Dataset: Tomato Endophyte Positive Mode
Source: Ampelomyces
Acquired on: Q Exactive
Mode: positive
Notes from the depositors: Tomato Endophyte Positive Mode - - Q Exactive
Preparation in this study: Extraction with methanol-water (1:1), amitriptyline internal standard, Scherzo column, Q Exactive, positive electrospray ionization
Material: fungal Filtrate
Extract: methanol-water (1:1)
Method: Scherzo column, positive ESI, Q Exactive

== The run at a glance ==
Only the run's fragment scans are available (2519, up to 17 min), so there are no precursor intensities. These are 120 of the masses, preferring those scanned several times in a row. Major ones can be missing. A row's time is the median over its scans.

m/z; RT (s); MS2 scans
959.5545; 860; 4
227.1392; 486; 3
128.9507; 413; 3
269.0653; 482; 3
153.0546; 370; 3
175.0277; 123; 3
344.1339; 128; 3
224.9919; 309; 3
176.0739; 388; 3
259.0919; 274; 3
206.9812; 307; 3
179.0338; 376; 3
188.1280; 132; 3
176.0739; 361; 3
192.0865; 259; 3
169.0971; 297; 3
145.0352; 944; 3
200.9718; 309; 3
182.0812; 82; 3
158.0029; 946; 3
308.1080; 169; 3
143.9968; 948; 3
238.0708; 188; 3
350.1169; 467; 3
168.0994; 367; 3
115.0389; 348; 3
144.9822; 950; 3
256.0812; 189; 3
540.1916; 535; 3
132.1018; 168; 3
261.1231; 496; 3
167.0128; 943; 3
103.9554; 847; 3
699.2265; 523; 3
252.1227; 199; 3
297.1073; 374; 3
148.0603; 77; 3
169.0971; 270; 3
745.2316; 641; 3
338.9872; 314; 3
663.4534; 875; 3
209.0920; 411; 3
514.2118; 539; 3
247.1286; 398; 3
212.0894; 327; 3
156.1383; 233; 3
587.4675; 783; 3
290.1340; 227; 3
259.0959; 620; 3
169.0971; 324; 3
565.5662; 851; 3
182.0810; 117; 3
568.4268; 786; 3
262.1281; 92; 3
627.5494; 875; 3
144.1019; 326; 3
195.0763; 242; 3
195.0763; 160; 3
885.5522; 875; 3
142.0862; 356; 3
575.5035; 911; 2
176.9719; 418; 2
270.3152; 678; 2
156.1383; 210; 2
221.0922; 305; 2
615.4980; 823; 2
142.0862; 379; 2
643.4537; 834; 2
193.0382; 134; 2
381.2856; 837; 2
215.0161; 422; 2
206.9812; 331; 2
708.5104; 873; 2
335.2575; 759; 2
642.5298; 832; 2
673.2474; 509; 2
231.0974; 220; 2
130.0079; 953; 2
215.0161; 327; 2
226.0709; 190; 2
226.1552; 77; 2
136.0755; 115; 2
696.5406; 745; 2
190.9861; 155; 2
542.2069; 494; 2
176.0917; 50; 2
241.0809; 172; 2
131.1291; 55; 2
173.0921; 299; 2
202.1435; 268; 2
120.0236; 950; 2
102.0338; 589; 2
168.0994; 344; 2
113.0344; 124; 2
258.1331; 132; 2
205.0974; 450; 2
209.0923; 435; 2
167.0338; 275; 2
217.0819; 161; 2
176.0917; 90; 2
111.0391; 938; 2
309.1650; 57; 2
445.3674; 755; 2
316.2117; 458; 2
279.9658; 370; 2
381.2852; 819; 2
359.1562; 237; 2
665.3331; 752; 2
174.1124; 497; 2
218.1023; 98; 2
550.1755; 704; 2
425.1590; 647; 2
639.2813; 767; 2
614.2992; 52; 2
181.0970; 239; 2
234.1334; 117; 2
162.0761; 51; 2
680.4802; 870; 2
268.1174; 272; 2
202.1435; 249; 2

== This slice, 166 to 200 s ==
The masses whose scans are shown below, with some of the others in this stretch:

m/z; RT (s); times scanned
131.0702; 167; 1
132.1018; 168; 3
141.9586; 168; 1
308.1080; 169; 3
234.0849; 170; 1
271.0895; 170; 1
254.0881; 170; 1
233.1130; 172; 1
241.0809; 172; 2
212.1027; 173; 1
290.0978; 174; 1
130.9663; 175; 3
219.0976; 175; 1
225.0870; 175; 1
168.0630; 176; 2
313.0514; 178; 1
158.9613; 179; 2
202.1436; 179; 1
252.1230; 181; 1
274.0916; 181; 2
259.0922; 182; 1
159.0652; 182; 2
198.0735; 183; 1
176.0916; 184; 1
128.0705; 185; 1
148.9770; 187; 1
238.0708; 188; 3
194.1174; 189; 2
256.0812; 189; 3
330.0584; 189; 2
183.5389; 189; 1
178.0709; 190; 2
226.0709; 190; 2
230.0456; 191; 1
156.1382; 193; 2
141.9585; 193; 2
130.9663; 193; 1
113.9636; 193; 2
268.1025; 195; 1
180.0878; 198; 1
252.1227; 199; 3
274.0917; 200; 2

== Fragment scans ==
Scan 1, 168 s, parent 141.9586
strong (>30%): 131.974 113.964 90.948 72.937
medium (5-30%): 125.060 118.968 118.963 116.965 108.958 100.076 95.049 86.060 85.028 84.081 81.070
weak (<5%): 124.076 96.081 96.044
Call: Reads as inorganic or metal-containing ion.

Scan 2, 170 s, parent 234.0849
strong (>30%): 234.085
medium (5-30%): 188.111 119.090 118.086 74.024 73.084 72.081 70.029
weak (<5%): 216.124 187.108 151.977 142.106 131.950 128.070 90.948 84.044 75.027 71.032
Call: Composition C9H13N3NaO3+; not identified further. This ion alone may not settle the call.

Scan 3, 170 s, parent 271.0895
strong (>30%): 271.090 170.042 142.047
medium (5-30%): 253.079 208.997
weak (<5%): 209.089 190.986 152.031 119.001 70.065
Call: Ion C9H16N2NaO6+, likely [M+Na]+ of C9H16N2O6; structure open.

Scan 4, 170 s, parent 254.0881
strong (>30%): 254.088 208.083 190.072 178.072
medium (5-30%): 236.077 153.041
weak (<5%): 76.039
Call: Ion C9H12N5O4+, likely [M+H]+ of C9H11N5O4; structure open.
Structure candidates for C9H11N5O4 [M+H]+, most likely first: O=C(O)C(CCO)Nc1nc2[nH]cnc2c(=O)[nH]1 (in silico): 0.12; something else: 0.88

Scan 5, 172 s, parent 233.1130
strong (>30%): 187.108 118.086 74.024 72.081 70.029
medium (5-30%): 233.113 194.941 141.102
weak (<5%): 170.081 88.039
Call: Ion C9H17N2O5+, likely [M+H]+ of C9H16N2O5; structure open.
Structure candidates for C9H16N2O5 [M+H]+, most likely first: CC(C)C(NC(=O)CC(N)C(=O)O)C(=O)O: 0.46; Aspartyl-Valine, CC(C)C(NC(=O)C(N)CC(=O)O)C(=O)O: 0.17; something else: 0.37

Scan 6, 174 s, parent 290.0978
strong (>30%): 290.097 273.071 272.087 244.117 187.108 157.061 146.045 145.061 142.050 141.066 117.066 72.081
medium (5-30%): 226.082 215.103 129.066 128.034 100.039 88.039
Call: Composition C10H16N3O7+; not identified further.

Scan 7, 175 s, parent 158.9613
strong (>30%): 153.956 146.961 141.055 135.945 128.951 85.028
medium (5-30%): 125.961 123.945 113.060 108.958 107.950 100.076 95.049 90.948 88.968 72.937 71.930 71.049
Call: Reads as salt cluster ion.

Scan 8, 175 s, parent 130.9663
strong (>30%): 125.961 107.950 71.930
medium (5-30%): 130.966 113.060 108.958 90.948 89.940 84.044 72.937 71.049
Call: Reads as inorganic or metal-containing ion.

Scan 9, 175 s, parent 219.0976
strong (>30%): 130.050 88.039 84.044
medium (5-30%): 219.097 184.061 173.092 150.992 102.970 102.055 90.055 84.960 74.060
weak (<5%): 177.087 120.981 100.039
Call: Ion C8H15N2O5+, likely [M+H]+ of C8H14N2O5; structure open. Likely class: Carboxylic acids and derivatives.
Structure candidates for C8H14N2O5 [M+H]+, most likely first: CC(=O)NC(CNC(C)C(=O)O)C(=O)O (in silico): 0.08; Alanine glutamate, CC(N)C(=O)NC(CCC(=O)O)C(=O)O: 0.06; CC(=O)NC(COC(=O)C(C)N)C(=O)O (in silico): 0.04; something else: 0.82

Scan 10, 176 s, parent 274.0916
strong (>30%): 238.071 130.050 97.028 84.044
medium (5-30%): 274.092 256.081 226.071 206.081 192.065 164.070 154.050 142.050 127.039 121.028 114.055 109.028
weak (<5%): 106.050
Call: Composition C11H16NO7+; not identified further.
Structure candidates for C11H17NO8 [M+H-H2O]+, most likely first: N-Fructosyl pyroglutamate, O=C(O)C1CCC(=O)N1CC1(O)OC(CO)C(O)C1O: 0.12; O=C(O)C1CCC(=O)N1CC1(O)OCC(O)C(O)C1O: 0.07; O=C(CN1C(=O)CCC1C(=O)O)C(O)C(O)C(O)CO: 0.04; something else: 0.77

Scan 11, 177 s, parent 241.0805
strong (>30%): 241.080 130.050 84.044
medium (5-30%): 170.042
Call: Composition C10H13N2O5+; not identified further.
Structure candidates for C10H14N2O6 [M+H-H2O]+, most likely first: PyroGlu-Glu, O=C(O)CCC(NC(=O)C1CCC(=O)N1)C(=O)O: 0.21; O=C(O)CCC1N=C(O)C(CCC(=O)O)N=C1O: 0.04; NC(CCC(=O)O)C(=O)N1C(=O)CCC1C(=O)O (in silico): 0.03; something else: 0.72

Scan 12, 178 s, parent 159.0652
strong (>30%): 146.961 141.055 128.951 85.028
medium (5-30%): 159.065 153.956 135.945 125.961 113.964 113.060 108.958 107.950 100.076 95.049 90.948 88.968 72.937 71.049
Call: Reads as inorganic or metal-containing ion. This scan alone may not settle the call.

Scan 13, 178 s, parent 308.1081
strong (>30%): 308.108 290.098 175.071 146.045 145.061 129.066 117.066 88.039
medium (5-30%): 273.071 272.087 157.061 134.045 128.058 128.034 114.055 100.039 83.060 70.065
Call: [M+H]+ of C10H17N3O8; best candidate, uncertain: Aspergillomarasmine A, NC(CNC(CNC(CC(=O)O)C(=O)O)C(=O)O)C(=O)O. Likely class: Carboxylic acids and derivatives.
Structure candidates for C10H17N3O8 [M+H]+, most likely first: Aspergillomarasmine A, NC(CNC(CNC(CC(=O)O)C(=O)O)C(=O)O)C(=O)O: 0.60; something else: 0.40

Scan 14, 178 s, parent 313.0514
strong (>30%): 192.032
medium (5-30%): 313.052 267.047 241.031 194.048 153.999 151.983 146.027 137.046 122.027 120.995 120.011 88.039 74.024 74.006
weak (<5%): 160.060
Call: Ion C9H17N2O6S2+, likely [M+H]+ of C9H16N2O6S2; structure open. Likely class: Carboxylic acids and derivatives.
Structure candidates for C9H16N2O6S2 [M+H]+, most likely first: CC(O)C(=O)NC(CSSCC(N)C(=O)O)C(=O)O (in silico): 0.22; something else: 0.78

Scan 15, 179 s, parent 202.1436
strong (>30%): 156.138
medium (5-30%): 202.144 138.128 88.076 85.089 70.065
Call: Ion C10H20NO3+, likely [M+H]+ of C10H19NO3; structure open. Likely class: Carboxylic acids and derivatives.
Structure candidates for C10H19NO3 [M+H]+, most likely first: CC(=O)C(C)NC(CC(C)C)C(=O)O (in silico): 0.08; CCC(C)C(NC(C)C(C)=O)C(=O)O (in silico): 0.07; something else: 0.85

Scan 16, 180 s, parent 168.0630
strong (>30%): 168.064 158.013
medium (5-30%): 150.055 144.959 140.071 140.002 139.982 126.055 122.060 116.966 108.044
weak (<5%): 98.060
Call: Composition C6H11NNaO3+; not identified further. This ion alone may not settle the call. Much of the strong signal is not assigned to this ion.

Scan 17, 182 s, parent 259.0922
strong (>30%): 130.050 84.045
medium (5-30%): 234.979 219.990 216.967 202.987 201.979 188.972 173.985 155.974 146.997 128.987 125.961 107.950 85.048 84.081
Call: Composition C10H15N2O6+; not identified further.

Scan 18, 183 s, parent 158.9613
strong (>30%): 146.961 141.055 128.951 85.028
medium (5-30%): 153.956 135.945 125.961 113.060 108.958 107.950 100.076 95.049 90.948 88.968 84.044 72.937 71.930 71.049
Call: Reads as salt cluster ion.

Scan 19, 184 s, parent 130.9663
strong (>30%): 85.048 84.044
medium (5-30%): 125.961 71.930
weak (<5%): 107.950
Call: Reads as iron adduct ion (FeC2H5NO2+).

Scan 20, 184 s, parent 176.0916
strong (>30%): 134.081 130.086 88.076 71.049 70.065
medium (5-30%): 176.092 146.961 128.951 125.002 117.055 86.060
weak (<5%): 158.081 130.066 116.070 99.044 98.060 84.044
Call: Ion C7H14NO4+, likely [M+H]+ of C7H13NO4; structure open.
Structure candidates for C7H13NO4 [M+H]+, most likely first: 5-acetamido-2-hydroxypentanoic acid, CC(=O)NCCCC(O)C(=O)O: 0.11; 2-acetamido-5-hydroxypentanoic acid, CC(=O)NC(CCCO)C(=O)O (in silico): 0.07; something else: 0.82

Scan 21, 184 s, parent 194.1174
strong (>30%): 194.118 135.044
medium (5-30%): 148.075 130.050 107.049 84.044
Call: [M]+ of C11H16NO2; a weak lead is (4-carboxyphenyl)methyl-trimethylazanium, C[N+](C)(C)Cc1ccc(C(=O)O)cc1 or something close to it.
Structure candidates for C11H16NO2 [M]+, most likely first: (4-carboxyphenyl)methyl-trimethylazanium, C[N+](C)(C)Cc1ccc(C(=O)O)cc1: 0.33; (3-carboxyphenyl)methyl-trimethylazanium, C[N+](C)(C)Cc1cccc(C(=O)O)c1: 0.06; something else: 0.61

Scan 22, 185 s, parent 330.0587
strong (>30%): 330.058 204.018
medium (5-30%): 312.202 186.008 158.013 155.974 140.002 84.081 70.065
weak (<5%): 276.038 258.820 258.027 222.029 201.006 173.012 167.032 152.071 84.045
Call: Fragments with one fitting formula: 84.081 C5H10N+, 84.045 C4H6NO+, 70.065 C4H8N+. Commonly read as 84.081 (lysine or pipecolate immonium), 70.065 (proline immonium), though other structures fit.

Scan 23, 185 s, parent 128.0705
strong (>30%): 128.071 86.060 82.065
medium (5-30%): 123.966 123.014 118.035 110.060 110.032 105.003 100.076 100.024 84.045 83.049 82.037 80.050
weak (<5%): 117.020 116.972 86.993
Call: Composition C6H10NO2+; not identified further.

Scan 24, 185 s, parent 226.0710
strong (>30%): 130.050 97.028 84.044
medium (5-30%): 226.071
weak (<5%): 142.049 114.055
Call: Composition C10H12NO5+; not identified further.

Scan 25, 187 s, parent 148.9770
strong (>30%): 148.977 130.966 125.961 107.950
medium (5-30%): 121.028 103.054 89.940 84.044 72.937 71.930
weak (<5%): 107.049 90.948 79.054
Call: Reads as iron adduct ion (FeC2H7NO3+).

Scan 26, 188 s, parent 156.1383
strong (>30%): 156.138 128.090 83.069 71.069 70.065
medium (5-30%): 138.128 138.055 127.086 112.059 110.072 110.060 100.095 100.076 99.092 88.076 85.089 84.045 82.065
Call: Composition C9H18NO+; not identified further. This scan alone may not settle the call.

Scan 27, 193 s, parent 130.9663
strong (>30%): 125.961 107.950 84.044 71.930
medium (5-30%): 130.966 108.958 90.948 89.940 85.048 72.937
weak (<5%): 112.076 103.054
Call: Reads as inorganic or metal-containing ion.

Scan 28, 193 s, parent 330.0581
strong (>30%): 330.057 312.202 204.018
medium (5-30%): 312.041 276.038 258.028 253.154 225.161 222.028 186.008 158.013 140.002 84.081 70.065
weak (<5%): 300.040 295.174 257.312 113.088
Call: Fragments with one fitting formula: 84.081 C5H10N+, 70.065 C4H8N+. Commonly read as 70.065 (proline immonium), though other structures fit.

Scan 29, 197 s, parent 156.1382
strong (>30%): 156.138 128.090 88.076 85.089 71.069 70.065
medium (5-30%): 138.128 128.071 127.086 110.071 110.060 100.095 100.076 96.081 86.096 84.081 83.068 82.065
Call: Ion C9H18NO+, likely [M+H]+ of C9H17NO; structure open.

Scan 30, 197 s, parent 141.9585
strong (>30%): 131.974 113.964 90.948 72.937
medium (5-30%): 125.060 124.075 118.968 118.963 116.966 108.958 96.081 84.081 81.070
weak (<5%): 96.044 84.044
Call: Reads as inorganic or metal-containing ion.

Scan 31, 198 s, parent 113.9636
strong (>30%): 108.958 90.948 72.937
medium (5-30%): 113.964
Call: Reads as iron adduct ion (FeC2H4NO+).

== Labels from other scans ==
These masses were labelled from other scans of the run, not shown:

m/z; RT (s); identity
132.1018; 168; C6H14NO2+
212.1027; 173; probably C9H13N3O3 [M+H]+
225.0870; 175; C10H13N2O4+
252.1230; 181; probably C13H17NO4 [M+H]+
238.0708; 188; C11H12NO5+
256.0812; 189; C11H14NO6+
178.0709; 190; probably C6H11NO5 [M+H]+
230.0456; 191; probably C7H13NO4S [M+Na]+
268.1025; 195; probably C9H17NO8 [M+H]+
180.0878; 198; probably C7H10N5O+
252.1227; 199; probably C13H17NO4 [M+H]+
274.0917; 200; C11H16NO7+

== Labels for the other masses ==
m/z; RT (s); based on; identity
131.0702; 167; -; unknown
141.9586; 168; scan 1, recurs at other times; probably an inorganic or metal-containing ion (perhaps background, or a peak's tail)
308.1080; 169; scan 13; tentatively Aspergillomarasmine A, C10H17N3O8 [M+H]+
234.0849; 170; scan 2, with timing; probably [M+Na]+ of the molecule that gives 212.1027 (C9H13N3O3)
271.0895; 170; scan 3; probably C9H16N2O6 [M+Na]+
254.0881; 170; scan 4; probably C9H11N5O4 [M+H]+
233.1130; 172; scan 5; probably C9H16N2O5 [M+H]+
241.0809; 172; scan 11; C10H13N2O5+
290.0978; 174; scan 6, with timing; probably [M+H-H2O]+ of the molecule that gives 308.1080 (tentatively Aspergillomarasmine A)
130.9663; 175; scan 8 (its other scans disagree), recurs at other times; probably an inorganic or metal-containing ion (perhaps background, or a peak's tail)
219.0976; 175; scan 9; probably C8H14N2O5 [M+H]+
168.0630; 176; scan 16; probably C6H11NNaO3+ (the spectrum may be mixed)
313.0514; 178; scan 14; probably C9H16N2O6S2 [M+H]+
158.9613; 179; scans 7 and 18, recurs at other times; probably a salt cluster ion (perhaps background, or a peak's tail)
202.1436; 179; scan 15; probably C10H19NO3 [M+H]+
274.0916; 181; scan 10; C11H16NO7+
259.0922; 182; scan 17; C10H15N2O6+
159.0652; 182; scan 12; probably an inorganic or metal-containing ion
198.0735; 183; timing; probably [M+Na]+ of the molecule that gives 176.0916 (C7H13NO4)
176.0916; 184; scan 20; probably C7H13NO4 [M+H]+
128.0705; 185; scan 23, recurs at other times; C6H10NO2+ (perhaps background, or a peak's tail)
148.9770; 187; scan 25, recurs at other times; probably an iron adduct ion (perhaps background, or a peak's tail)
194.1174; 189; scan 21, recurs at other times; tentatively (4-carboxyphenyl)methyl-trimethylazanium or an isomer, C11H16NO2 [M]+, usually a lab contaminant (perhaps background, or a peak's tail)
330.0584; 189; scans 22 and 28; unknown
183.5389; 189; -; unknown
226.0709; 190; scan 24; C10H12NO5+
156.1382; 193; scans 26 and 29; probably C9H17NO [M+H]+
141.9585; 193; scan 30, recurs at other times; probably an inorganic or metal-containing ion (perhaps background, or a peak's tail)
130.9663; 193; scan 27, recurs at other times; probably an inorganic or metal-containing ion (perhaps background, or a peak's tail)
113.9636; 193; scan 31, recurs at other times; probably an iron adduct ion (perhaps background, or a peak's tail)

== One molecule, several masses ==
- At 169 s, 2 masses probably come from one molecule, tentatively Aspergillomarasmine A (C10H17N3O8): 308.1080 [M+H]+ and 290.0978 [M+H-H2O]+.
- At 173 s, 2 masses probably come from one molecule, C9H13N3O3: 212.1027 [M+H]+ and 234.0849 [M+Na]+.
- At 184 s, 2 masses probably come from one molecule, C7H13NO4: 176.0916 [M+H]+ and 198.0735 [M+Na]+.